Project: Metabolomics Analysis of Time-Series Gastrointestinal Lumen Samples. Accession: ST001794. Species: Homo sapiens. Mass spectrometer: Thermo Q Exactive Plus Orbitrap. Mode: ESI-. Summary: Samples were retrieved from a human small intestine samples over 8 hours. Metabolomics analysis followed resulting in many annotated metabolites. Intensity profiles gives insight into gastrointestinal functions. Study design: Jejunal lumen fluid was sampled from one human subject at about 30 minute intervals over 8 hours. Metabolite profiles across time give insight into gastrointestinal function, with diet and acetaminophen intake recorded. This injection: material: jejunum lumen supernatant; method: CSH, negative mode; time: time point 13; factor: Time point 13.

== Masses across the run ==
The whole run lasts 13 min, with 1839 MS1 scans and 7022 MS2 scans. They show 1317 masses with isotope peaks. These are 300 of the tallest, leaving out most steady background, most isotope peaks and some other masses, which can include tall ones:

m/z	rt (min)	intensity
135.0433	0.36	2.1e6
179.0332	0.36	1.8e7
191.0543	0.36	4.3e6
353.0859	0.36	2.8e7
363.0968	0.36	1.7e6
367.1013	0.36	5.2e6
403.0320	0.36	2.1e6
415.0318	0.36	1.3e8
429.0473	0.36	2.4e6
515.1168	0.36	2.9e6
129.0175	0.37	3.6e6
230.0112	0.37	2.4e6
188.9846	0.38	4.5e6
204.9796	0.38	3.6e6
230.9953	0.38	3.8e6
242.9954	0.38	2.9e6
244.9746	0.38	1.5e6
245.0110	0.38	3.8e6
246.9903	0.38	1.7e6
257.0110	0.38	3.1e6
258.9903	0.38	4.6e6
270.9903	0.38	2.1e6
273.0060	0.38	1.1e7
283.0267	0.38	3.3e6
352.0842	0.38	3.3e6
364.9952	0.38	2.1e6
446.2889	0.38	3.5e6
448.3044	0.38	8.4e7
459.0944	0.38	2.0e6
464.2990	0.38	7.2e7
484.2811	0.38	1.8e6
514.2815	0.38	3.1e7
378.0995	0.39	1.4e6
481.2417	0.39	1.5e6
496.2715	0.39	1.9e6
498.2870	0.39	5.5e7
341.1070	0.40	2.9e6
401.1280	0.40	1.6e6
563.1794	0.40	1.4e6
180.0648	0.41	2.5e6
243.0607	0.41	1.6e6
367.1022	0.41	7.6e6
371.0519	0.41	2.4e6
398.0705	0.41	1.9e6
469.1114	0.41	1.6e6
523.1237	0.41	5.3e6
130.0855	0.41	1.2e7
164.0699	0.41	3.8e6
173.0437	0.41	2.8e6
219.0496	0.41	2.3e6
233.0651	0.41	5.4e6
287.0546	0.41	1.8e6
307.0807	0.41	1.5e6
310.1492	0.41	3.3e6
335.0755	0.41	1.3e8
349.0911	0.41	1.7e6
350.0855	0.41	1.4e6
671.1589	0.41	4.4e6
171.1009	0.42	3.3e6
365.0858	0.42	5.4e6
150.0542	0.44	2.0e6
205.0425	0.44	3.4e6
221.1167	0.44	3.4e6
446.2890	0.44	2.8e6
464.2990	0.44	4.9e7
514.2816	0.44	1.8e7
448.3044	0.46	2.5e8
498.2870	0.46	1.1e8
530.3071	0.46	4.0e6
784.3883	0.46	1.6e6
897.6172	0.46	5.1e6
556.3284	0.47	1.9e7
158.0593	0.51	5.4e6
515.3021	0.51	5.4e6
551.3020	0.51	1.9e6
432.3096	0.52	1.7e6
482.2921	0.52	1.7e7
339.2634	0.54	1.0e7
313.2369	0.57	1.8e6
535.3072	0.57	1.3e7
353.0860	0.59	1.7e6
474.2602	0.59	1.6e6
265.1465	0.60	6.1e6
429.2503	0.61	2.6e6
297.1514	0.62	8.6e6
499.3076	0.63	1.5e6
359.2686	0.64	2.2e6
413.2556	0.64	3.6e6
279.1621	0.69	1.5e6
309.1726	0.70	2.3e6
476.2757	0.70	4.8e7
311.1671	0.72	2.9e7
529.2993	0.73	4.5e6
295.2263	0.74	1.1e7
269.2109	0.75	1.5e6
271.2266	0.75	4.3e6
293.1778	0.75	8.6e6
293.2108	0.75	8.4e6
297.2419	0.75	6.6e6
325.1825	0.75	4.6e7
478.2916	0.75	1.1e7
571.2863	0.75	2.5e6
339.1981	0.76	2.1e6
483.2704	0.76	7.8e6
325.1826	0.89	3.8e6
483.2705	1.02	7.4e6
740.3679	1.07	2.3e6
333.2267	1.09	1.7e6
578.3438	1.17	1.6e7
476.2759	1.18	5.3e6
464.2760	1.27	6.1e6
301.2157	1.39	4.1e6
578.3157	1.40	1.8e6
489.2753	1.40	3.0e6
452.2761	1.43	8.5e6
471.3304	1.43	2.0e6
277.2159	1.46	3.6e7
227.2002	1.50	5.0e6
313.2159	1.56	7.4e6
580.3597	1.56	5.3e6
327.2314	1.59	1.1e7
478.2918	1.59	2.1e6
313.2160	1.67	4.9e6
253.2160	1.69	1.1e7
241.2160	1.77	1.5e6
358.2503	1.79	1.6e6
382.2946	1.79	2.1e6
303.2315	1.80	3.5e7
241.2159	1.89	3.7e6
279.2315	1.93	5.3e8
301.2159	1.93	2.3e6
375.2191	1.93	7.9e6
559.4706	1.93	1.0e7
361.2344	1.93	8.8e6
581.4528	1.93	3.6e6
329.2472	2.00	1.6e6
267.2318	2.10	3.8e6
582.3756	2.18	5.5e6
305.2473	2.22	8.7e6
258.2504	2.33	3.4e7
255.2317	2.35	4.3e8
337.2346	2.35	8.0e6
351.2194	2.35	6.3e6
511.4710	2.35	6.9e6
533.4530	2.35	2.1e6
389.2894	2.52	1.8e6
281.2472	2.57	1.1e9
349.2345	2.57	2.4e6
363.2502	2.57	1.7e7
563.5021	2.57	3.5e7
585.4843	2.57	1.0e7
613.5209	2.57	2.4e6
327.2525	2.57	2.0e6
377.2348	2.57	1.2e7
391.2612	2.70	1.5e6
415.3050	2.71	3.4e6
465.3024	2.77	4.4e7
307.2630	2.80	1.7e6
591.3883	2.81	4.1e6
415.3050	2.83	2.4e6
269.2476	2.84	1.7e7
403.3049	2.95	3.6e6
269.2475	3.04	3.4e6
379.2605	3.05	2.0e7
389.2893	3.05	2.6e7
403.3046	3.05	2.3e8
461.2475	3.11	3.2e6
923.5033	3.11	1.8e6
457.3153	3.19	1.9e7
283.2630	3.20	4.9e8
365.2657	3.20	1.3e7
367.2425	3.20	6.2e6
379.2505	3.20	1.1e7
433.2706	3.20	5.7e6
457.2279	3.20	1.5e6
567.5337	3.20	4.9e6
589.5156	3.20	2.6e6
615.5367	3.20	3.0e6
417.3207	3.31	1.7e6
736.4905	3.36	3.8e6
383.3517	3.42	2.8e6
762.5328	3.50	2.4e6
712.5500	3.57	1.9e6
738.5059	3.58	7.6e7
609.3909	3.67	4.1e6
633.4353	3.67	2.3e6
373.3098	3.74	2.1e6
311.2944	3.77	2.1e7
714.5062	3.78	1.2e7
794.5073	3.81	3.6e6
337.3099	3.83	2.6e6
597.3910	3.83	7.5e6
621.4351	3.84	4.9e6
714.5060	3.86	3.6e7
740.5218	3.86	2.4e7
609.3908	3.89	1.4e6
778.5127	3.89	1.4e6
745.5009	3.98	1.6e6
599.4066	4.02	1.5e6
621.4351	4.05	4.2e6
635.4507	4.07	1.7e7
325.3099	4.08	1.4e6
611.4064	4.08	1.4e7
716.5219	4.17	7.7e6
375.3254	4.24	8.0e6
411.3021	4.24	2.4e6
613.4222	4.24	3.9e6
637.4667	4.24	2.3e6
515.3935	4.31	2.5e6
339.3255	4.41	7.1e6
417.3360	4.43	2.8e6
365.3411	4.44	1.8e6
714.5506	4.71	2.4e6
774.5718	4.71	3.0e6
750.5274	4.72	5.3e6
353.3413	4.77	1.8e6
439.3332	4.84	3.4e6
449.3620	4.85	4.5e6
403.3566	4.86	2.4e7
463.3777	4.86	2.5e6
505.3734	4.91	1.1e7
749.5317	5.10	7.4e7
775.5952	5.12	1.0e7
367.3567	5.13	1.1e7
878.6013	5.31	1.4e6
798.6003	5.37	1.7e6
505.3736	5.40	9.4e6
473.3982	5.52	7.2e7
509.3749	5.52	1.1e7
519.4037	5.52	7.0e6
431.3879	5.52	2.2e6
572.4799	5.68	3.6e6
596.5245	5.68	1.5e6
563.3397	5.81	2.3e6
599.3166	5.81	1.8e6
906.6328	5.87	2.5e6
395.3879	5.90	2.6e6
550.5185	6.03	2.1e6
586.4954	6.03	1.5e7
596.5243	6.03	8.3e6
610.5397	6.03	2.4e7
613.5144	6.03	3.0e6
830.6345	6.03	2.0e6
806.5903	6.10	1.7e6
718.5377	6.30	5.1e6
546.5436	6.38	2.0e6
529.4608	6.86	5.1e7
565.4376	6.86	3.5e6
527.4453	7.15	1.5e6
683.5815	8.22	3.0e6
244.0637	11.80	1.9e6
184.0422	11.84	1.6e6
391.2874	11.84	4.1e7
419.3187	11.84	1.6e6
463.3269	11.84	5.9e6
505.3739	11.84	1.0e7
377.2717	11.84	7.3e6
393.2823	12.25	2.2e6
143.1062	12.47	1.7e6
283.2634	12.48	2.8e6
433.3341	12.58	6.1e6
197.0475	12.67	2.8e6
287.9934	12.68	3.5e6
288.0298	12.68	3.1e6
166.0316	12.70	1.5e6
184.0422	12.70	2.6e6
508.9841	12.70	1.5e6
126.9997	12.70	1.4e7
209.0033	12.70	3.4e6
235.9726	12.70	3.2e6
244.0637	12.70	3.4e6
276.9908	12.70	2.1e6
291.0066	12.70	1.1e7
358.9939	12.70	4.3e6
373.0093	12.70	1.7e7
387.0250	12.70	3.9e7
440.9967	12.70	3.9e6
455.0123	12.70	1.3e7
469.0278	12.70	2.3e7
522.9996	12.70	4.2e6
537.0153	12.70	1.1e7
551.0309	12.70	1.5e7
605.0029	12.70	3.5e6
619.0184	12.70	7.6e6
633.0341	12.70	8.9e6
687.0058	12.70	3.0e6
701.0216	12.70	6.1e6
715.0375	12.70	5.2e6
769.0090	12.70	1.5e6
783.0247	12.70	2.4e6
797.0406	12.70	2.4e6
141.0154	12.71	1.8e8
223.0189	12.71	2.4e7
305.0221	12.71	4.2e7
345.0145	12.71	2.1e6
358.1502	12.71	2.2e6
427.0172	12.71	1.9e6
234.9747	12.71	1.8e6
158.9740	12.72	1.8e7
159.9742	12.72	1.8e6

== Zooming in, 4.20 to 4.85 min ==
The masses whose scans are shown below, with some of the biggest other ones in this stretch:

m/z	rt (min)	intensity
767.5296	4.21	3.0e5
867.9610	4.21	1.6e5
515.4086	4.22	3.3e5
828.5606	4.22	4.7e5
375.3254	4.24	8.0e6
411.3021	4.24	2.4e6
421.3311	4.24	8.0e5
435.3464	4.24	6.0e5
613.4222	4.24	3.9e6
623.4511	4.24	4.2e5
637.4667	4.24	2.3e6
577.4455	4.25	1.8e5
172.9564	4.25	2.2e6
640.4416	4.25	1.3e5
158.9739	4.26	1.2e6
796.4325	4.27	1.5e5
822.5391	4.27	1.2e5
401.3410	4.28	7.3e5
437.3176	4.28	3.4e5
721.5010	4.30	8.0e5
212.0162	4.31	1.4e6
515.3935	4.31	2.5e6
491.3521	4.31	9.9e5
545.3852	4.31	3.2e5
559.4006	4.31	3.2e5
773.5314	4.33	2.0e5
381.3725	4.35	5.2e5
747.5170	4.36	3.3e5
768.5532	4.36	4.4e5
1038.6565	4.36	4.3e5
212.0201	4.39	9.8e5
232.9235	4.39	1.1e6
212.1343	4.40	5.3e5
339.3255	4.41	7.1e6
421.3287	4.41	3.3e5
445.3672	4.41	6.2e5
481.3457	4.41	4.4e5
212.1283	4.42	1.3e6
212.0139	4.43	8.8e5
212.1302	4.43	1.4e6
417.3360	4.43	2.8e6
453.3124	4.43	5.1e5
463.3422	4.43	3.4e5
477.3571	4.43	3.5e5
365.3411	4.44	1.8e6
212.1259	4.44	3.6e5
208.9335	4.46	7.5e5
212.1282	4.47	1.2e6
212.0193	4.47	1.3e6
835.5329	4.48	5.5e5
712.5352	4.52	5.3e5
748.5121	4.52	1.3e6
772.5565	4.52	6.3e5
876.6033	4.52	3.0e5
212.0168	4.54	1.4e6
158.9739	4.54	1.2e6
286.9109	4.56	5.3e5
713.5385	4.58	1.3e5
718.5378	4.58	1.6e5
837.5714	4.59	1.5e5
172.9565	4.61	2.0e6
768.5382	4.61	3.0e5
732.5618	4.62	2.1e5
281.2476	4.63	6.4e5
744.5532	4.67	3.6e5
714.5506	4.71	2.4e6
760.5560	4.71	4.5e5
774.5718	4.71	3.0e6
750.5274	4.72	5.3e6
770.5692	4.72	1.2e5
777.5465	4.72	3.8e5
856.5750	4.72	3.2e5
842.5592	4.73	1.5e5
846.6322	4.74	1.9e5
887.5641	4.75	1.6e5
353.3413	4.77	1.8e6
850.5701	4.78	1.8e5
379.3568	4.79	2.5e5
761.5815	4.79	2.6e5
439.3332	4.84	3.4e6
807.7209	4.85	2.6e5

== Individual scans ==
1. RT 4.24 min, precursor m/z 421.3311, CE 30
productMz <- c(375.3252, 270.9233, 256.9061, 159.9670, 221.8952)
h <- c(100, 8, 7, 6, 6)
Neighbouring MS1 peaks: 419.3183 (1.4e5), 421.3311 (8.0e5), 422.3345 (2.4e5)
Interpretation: Composition C26H45O4-; not identified further.
Assigned peaks:
- m/z 375.3252 C25H43O2-

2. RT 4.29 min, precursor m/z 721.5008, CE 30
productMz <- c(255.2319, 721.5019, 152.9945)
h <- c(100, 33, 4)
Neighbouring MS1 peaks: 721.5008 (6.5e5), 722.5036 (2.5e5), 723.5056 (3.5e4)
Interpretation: PG 16:0_16:0, C38H75O10P, [M-H]-; phosphatidylglycerol (or its isomer BMP) by its class-specific fragments.
Assigned peaks:
- m/z 721.5019 C38H74O10P- (precursor)
- m/z 255.2319 C16H31O2-

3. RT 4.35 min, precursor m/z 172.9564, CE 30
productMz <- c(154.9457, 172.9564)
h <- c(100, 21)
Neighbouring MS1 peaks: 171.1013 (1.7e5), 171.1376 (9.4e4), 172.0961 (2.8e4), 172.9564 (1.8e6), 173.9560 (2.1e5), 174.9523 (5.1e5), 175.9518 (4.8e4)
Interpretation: Ion formula probably C7H3Cl2O-. Possibly formed in the source.

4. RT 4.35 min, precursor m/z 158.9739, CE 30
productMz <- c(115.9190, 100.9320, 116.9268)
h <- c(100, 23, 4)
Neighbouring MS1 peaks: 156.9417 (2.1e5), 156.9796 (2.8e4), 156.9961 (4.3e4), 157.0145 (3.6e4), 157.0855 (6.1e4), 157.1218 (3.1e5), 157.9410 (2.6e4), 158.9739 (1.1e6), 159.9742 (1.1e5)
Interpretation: Likely inorganic or metal-containing ion.

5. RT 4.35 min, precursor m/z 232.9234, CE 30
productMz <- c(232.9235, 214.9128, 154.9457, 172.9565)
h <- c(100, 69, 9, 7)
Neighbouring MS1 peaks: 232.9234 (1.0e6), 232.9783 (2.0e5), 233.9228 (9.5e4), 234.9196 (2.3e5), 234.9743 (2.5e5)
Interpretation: Likely inorganic or metal-containing ion.

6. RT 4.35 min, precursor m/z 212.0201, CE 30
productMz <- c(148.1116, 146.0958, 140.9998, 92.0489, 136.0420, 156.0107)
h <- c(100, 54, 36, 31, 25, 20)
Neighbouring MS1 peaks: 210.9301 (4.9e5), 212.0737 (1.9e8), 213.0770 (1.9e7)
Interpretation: Not annotated. The spectrum may be mixed.

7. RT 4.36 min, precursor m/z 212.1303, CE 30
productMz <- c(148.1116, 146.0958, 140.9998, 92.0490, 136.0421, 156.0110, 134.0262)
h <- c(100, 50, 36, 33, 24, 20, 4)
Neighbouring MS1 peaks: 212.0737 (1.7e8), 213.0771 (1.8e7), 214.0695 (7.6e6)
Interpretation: Unknown. The spectrum may be mixed.

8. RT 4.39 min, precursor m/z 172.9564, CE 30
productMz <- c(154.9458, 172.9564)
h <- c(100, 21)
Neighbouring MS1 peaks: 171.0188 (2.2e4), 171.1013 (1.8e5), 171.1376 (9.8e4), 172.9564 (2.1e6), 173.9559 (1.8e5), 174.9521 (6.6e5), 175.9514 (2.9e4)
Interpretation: Ion formula probably C7H3Cl2O-. Possibly formed in the source.

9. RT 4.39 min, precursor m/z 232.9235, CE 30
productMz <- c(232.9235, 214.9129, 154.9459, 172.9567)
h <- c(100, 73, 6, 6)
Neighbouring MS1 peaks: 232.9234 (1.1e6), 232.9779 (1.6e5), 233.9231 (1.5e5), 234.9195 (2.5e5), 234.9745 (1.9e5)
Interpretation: Likely inorganic or metal-containing ion.

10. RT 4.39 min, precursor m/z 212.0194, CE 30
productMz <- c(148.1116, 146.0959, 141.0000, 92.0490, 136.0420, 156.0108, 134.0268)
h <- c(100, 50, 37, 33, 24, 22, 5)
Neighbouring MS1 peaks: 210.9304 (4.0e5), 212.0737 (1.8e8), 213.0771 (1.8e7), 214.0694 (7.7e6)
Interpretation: No confident match or formula. The spectrum may be mixed.

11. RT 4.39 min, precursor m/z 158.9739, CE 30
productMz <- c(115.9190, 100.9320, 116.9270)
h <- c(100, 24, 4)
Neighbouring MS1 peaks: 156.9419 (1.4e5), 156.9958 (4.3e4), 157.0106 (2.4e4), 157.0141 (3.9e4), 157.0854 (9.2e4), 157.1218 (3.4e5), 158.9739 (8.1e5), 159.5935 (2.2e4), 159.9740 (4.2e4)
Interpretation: Likely inorganic or metal-containing ion.

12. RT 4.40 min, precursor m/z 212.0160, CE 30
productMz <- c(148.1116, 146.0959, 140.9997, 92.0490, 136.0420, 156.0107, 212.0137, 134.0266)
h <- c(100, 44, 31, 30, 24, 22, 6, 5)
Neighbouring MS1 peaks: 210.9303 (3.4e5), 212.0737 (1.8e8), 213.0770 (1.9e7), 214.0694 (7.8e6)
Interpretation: Unknown. The spectrum may be mixed.

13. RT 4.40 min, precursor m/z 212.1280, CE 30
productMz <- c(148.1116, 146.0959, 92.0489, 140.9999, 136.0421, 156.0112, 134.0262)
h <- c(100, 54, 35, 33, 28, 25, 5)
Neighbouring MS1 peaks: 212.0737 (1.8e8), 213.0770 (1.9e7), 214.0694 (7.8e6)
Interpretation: Tentative formulas, best first: C11H18NO3- 0.74. Top candidate: [M-H]- of C11H19NO3. Under C11H18NO3-: peaks explained: 148.1116 C10H14N-, 146.0959 C10H12N-, 92.0489 C6H6N-. Neutral losses: CH2O2 + H2O to 148.1116. The spectrum may be mixed.

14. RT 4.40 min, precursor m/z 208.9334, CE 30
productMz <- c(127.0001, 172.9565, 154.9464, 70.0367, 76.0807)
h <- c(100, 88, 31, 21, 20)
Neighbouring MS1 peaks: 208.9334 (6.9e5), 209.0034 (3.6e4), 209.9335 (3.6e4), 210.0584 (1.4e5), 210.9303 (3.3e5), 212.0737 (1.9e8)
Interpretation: Ion formula probably C7H4Cl3O-. A better scan would help confirm this.

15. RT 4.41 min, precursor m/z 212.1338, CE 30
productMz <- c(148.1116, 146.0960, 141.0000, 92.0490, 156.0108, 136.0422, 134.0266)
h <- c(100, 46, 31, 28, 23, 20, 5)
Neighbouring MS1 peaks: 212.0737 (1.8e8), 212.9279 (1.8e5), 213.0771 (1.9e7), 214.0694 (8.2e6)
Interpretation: Unknown. The spectrum may be mixed.

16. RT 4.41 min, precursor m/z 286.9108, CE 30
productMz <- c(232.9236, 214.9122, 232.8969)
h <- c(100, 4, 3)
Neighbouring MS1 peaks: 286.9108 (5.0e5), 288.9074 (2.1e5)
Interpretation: Likely metal adduct ion.

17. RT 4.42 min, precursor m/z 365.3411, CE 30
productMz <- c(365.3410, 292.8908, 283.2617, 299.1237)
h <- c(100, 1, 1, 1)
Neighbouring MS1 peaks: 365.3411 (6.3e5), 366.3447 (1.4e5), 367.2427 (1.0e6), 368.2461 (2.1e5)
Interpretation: Composition C24H45O2-; not identified further.

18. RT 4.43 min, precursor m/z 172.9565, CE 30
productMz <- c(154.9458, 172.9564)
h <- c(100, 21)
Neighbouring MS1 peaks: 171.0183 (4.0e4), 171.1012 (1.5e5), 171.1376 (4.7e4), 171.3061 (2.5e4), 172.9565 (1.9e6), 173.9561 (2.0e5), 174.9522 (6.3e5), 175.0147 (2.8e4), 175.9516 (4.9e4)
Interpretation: Ion formula probably C7H3Cl2O-. Possibly formed in the source.

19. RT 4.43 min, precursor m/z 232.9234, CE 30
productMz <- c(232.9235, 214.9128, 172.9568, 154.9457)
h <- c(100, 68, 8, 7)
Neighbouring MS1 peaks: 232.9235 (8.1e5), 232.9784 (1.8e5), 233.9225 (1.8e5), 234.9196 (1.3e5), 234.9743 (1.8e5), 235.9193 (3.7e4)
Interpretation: Likely inorganic or metal-containing ion.

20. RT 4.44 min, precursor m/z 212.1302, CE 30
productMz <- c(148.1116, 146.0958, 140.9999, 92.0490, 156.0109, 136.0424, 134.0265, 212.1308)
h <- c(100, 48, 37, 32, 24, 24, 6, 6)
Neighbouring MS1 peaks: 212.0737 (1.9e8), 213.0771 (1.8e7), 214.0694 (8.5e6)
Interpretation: No confident match or formula. The spectrum may be mixed.

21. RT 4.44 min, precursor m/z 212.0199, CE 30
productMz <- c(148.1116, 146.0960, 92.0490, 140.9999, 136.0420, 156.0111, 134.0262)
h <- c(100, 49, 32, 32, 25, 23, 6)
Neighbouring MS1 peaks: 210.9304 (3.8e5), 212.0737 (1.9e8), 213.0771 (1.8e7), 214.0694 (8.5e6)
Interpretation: Not annotated. The spectrum may be mixed.

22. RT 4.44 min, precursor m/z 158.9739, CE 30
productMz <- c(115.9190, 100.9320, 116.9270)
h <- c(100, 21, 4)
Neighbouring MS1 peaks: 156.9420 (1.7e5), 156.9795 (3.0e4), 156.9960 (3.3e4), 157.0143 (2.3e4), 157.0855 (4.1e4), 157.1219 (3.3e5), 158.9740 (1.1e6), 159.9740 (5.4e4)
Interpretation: Likely inorganic or metal-containing ion.

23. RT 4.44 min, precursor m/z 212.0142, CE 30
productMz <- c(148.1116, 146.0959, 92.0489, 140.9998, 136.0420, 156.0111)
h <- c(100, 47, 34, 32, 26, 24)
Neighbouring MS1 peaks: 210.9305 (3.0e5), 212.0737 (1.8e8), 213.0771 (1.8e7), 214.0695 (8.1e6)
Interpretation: Unknown. The spectrum may be mixed.

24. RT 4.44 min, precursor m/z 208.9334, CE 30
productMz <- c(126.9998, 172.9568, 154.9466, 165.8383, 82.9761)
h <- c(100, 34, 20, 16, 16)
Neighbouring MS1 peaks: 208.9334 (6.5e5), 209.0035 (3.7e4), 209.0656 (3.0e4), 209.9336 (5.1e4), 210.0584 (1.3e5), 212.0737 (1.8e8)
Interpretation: Likely inorganic or metal-containing ion.

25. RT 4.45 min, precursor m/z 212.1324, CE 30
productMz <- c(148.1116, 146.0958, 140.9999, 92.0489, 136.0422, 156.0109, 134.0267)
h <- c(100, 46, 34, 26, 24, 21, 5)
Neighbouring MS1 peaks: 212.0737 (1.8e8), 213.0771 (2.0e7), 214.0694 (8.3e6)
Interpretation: Not annotated. The spectrum may be mixed.

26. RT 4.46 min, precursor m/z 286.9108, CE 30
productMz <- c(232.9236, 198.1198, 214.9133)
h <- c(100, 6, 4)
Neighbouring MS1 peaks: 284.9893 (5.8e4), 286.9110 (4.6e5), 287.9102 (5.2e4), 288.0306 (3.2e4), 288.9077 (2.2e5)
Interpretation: Likely inorganic or metal-containing ion. A better scan would help confirm this.

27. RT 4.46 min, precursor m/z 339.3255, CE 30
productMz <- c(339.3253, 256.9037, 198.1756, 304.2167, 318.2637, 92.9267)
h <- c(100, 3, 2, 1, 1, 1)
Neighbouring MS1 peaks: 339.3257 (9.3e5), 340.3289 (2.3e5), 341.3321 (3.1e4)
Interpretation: Ion formula probably C22H43O2-.

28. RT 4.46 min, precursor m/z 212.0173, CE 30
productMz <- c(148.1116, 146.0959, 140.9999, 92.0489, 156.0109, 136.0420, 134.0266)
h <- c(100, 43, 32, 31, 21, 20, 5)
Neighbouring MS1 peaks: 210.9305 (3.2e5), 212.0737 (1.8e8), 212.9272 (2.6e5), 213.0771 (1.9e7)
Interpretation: Not annotated. The spectrum may be mixed.

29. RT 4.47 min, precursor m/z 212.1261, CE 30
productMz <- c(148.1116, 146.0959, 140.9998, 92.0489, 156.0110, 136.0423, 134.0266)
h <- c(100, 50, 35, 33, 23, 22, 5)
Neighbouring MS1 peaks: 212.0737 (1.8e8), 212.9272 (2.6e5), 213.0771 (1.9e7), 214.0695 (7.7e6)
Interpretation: Unassigned. The spectrum may be mixed.

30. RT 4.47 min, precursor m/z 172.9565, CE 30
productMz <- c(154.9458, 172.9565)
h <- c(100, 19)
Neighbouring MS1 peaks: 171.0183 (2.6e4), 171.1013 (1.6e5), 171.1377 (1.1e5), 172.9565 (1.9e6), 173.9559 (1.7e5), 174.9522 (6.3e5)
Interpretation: Ion formula probably C7H3Cl2O-. Possibly formed in the source.

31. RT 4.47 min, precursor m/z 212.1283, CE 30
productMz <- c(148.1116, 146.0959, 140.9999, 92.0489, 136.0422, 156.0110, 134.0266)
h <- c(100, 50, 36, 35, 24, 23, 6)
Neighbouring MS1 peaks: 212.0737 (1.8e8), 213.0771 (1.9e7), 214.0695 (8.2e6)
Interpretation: Neutral losses: CH2O2 + H2O to 148.1116. The spectrum may be mixed.

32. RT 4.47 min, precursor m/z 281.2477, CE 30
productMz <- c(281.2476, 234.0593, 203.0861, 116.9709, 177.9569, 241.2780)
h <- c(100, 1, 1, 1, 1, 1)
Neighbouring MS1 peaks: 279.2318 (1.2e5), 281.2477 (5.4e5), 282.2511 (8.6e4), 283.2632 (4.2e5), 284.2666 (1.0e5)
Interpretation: Ion formula probably C18H33O2-.

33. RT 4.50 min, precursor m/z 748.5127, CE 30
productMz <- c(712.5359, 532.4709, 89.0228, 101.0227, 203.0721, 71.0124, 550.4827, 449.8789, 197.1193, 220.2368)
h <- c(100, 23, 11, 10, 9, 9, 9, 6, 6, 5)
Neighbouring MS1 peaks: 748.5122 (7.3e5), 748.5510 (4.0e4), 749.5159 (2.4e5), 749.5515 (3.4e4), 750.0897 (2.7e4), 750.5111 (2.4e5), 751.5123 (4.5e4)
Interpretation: C40H75ClNO9-; most likely C40H75NO9 as [M+Cl]-. No structure assigned. Likely class: Sphingolipids.
Assigned peaks:
- m/z 712.5359 C40H74NO9-
- m/z 550.4827 C34H64NO4-
- m/z 532.4709 C34H62NO3-
- m/z 101.0227 C4H5O3-
- m/z 89.0228 C3H5O3-
- m/z 71.0124 C3H3O2-

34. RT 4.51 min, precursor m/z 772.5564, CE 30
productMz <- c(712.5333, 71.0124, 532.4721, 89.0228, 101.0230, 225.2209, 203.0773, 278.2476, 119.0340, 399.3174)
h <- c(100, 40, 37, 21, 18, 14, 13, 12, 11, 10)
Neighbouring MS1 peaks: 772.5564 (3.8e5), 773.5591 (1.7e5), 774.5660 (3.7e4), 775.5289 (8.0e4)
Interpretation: Comes out with scan 33, and together they fit one molecule, C40H75NO9, as [M+Cl]- there and [M+CH3COO]- here. [M+CH3COO]- of HexCer 34:2;O3, C40H75NO9.
Assigned peaks:
- m/z 712.5333 C40H74NO9-
- m/z 532.4721 C34H62NO3-
- m/z 278.2476 C18H32NO-
- m/z 225.2209 C15H29O-
- m/z 119.0340 C4H7O4-
- m/z 101.0230 C4H5O3-
- m/z 89.0228 C3H5O3-
- m/z 71.0124 C3H3O2-

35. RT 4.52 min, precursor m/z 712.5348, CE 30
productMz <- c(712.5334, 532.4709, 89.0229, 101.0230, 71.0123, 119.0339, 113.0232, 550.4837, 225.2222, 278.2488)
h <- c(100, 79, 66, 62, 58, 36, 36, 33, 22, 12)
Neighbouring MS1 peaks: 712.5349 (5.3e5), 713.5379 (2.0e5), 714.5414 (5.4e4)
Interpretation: Comes out with scan 34, and together they fit one molecule, C40H75NO9, as [M+CH3COO]- there and [M-H]- here. So this ion is probably C40H74NO9-.
Assigned peaks:
- m/z 712.5334 C40H74NO9- (precursor)
- m/z 532.4709 C34H62NO3-
- m/z 225.2222 C15H29O-
- m/z 119.0339 C4H7O4-
- m/z 113.0232 C5H5O3-
- m/z 101.0230 C4H5O3-
- m/z 89.0229 C3H5O3-

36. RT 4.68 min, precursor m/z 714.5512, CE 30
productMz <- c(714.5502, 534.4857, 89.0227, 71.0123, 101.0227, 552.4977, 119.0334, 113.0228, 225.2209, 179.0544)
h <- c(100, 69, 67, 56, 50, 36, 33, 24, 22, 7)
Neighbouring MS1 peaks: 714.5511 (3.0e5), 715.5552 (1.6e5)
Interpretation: C40H76NO9-; most likely C40H77NO9 as [M-H]-. No structure assigned. Likely class: Sphingolipids.
Assigned peaks:
- m/z 714.5502 C40H76NO9- (precursor)
- m/z 552.4977 C34H66NO4-
- m/z 534.4857 C34H64NO3-
- m/z 225.2209 C15H29O-
- m/z 179.0544 C6H11O6-
- m/z 119.0334 C4H7O4-
- m/z 113.0228 C5H5O3-
- m/z 101.0227 C4H5O3-

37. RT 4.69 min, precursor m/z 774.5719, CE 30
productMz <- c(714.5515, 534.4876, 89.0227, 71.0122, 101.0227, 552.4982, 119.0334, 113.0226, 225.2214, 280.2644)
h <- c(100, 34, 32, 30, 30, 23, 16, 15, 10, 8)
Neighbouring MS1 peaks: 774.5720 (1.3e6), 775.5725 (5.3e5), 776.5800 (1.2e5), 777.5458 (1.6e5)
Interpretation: Appears at about the same time as scan 36, and the two masses fit one molecule, C40H77NO9, as [M-H]- there and [M+CH3COO]- here. [M+CH3COO]- of HexCer 34:1;O3, C40H77NO9; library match, given at the level the spectrum supports. (hexosylceramide).
Assigned peaks:
- m/z 714.5515 C40H76NO9-
- m/z 552.4982 C34H66NO4-
- m/z 534.4876 C34H64NO3-
- m/z 225.2214 C15H29O-
- m/z 119.0334 C4H7O4-
- m/z 113.0226 C5H5O3-
- m/z 101.0227 C4H5O3-

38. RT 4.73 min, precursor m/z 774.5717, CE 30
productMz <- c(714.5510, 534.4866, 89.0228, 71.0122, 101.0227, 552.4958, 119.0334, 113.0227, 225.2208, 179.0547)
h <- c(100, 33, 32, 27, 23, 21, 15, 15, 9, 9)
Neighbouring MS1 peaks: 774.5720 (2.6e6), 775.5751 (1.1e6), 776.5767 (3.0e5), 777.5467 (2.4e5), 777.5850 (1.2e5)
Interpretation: Comes out with scan 36, and the two masses fit one molecule, C40H77NO9, as [M-H]- there and [M+CH3COO]- here. Level 3: C40H77NO9 | [M+CH3COO]- | HexCer 34:1;O3 or isomer. Class: hexosylceramide.
Assigned peaks:
- m/z 714.5510 C40H76NO9-
- m/z 552.4958 C34H66NO4-
- m/z 534.4866 C34H64NO3-
- m/z 225.2208 C15H29O-
- m/z 179.0547 C6H11O6-
- m/z 119.0334 C4H7O4-
- m/z 113.0227 C5H5O3-
- m/z 101.0227 C4H5O3-
- m/z 89.0228 C3H5O3-

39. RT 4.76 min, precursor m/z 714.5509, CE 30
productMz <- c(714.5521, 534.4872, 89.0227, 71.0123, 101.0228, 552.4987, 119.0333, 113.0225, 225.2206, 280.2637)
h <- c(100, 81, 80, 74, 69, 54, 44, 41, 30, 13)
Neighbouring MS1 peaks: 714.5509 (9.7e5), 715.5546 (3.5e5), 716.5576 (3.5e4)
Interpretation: Comes out with scan 37, and the two masses fit one molecule, C40H77NO9, as [M+CH3COO]- there and [M-H]- here. That would make the ion C40H76NO9-.
Assigned peaks:
- m/z 714.5521 C40H76NO9- (precursor)
- m/z 552.4987 C34H66NO4-
- m/z 534.4872 C34H64NO3-
- m/z 280.2637 C18H34NO-
- m/z 225.2206 C15H29O-
- m/z 119.0333 C4H7O4-
- m/z 101.0228 C4H5O3-

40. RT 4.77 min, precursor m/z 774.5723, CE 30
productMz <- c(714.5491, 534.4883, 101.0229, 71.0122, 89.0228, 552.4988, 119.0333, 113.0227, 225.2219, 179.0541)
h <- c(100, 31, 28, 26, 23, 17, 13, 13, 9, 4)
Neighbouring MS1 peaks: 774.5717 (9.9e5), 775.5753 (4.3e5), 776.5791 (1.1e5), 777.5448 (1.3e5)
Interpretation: Elutes with scan 36, and the two masses fit one molecule, C40H77NO9, as [M-H]- there and [M+CH3COO]- here. HexCer 34:1;O3, C40H77NO9, [M+CH3COO]- (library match). Compound class: hexosylceramide.
Assigned peaks:
- m/z 714.5491 C40H76NO9-
- m/z 552.4988 C34H66NO4-
- m/z 534.4883 C34H64NO3-
- m/z 225.2219 C15H29O-
- m/z 179.0541 C6H11O6-
- m/z 119.0333 C4H7O4-
- m/z 113.0227 C5H5O3-
- m/z 101.0229 C4H5O3-
- m/z 89.0228 C3H5O3-

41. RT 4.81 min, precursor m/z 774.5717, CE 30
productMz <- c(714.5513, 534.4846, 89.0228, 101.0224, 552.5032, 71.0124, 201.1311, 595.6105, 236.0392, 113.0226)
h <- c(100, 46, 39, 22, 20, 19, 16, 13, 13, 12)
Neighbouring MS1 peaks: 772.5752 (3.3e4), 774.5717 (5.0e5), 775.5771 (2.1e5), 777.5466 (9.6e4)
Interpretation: Appears at about the same time as scan 36, and the two masses fit one molecule, C40H77NO9, as [M-H]- there and [M+CH3COO]- here. Tentative: HexCer 34:1;O3 (C40H77NO9, [M+CH3COO]-). Belongs to hexosylceramide.
Assigned peaks:
- m/z 714.5513 C40H76NO9-
- m/z 534.4846 C34H64NO3-
- m/z 89.0228 C3H5O3-

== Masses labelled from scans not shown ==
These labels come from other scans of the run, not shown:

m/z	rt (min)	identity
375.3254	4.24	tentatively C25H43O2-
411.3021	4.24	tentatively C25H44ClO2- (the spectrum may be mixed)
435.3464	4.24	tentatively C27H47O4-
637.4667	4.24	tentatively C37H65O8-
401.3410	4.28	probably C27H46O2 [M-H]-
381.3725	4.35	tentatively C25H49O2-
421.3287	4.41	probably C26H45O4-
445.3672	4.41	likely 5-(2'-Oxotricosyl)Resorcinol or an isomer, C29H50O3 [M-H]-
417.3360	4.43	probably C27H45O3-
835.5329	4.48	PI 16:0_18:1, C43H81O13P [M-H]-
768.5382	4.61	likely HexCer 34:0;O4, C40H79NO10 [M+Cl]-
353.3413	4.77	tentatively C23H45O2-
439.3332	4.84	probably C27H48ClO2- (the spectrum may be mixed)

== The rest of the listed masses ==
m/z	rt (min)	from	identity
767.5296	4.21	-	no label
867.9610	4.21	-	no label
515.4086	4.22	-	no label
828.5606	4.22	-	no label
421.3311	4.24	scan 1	C26H45O4-
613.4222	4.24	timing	probably [M+Cl]- of the molecule that gives 637.4667 (tentatively C35H62O6)
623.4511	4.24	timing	probably [M+HCOO]- of the molecule that gives 637.4667 (tentatively C35H62O6)
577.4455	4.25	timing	probably [M-H]- of the molecule that gives 637.4667 (tentatively C35H62O6)
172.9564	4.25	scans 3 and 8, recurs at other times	tentatively C7H3Cl2O- (perhaps background, or a peak's tail)
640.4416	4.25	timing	probably [M+NO3]- of the molecule that gives 637.4667 (tentatively C35H62O6)
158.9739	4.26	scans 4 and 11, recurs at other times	probably an inorganic or metal-containing ion (perhaps background, or a peak's tail)
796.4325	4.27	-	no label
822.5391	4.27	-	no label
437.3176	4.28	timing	probably [M+Cl]- of the molecule that gives 401.3410 (C27H46O2)
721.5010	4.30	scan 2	PG 16:0_16:0 or its isomer BMP, C38H75O10P [M-H]-
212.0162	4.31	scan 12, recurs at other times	no label (perhaps background, or a peak's tail)
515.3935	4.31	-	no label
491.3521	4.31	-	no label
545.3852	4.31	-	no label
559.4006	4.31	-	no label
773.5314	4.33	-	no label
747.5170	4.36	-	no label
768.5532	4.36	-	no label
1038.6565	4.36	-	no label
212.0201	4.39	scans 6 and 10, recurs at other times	no label (perhaps background, or a peak's tail)
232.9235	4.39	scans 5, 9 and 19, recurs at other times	probably an inorganic or metal-containing ion (perhaps background, or a peak's tail)
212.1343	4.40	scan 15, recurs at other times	no label (perhaps background, or a peak's tail)
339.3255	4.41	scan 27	tentatively C22H43O2-
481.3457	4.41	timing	probably [M+Cl]- of the molecule that gives 445.3672 (likely 5-(2'-Oxotricosyl)Resorcinol or an isomer)
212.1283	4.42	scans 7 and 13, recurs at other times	no label (perhaps background, or a peak's tail)
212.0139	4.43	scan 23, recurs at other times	no label (perhaps background, or a peak's tail)
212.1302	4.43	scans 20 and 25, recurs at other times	no label (perhaps background, or a peak's tail)
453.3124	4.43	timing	probably [M+Cl]- of the molecule that gives 417.3360 (C27H46O3)
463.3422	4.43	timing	probably [M+HCOO]- of the molecule that gives 417.3360 (C27H46O3)
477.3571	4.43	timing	probably [M+CH3COO]- of the molecule that gives 417.3360 (C27H46O3)
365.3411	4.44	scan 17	probably C24H45O2-
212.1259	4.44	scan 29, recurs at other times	no label (perhaps background, or a peak's tail)
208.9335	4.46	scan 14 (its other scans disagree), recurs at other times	tentatively C7H4Cl3O- (perhaps background, or a peak's tail)
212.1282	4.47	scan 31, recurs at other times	no label (perhaps background, or a peak's tail)
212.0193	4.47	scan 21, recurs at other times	no label (perhaps background, or a peak's tail)
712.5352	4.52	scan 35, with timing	probably [M-H]- of the molecule that gives 772.5565 (HexCer 34:2;O3)
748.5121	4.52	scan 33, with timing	probably [M+Cl]- of the molecule that gives 772.5565 (HexCer 34:2;O3)
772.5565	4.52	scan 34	HexCer 34:2;O3, C40H75NO9 [M+CH3COO]-
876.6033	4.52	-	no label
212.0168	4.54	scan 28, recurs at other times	no label (perhaps background, or a peak's tail)
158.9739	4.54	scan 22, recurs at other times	probably an inorganic or metal-containing ion (perhaps background, or a peak's tail)
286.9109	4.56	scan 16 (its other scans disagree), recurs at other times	probably a metal adduct ion (perhaps background, or a peak's tail)
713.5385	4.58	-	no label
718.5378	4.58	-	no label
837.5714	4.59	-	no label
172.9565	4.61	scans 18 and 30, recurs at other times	tentatively C7H3Cl2O- (perhaps background, or a peak's tail)
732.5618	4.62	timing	probably [M-H]- of the molecule that gives 768.5382 (likely HexCer 34:0;O4)
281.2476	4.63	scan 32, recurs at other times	tentatively C18H33O2- (perhaps background, or a peak's tail)
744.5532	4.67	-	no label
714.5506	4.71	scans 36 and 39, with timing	probably [M-H]- of the molecule that gives 774.5718 (putatively HexCer 34:1;O3)
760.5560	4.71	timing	probably [M+HCOO]- of the molecule that gives 774.5718 (putatively HexCer 34:1;O3)
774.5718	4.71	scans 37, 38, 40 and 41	putatively HexCer 34:1;O3, C40H77NO9 [M+CH3COO]-
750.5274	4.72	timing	probably [M+Cl]- of the molecule that gives 774.5718 (putatively HexCer 34:1;O3)
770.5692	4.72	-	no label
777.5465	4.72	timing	probably [M+NO3]- of the molecule that gives 774.5718 (putatively HexCer 34:1;O3)
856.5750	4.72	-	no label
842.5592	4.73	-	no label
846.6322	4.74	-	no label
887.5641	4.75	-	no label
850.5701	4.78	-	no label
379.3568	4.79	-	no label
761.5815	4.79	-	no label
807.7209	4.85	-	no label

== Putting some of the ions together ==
- At 4.24 min, 5 masses probably come from one molecule, C35H62O6: 637.4667 [M+CH3COO]-, 577.4455 [M-H]-, 623.4511 [M+HCOO]-, 613.4222 [M+Cl]- and 640.4416 [M+NO3]-.
- At 4.28 min, 2 masses probably come from one molecule, C27H46O2: 401.3410 [M-H]- and 437.3176 [M+Cl]-.
- At 4.41 min, 2 masses probably come from one molecule, likely 5-(2'-Oxotricosyl)Resorcinol or an isomer (C29H50O3): 445.3672 [M-H]- and 481.3457 [M+Cl]-.
- At 4.43 min, 4 masses probably come from one molecule, C27H46O3: 417.3360 [M-H]-, 463.3422 [M+HCOO]-, 477.3571 [M+CH3COO]- and 453.3124 [M+Cl]-.
- At 4.52 min, 3 masses probably come from one molecule, HexCer 34:2;O3 (C40H75NO9): 772.5565 [M+CH3COO]-, 712.5352 [M-H]- and 748.5121 [M+Cl]-.
- At 4.61 min, 2 masses probably come from one molecule, likely HexCer 34:0;O4 (C40H79NO10): 768.5382 [M+Cl]- and 732.5618 [M-H]-.
- At 4.71 min, 5 masses probably come from one molecule, putatively HexCer 34:1;O3 (C40H77NO9): 774.5718 [M+CH3COO]-, 714.5506 [M-H]-, 760.5560 [M+HCOO]-, 750.5274 [M+Cl]- and 777.5465 [M+NO3]-.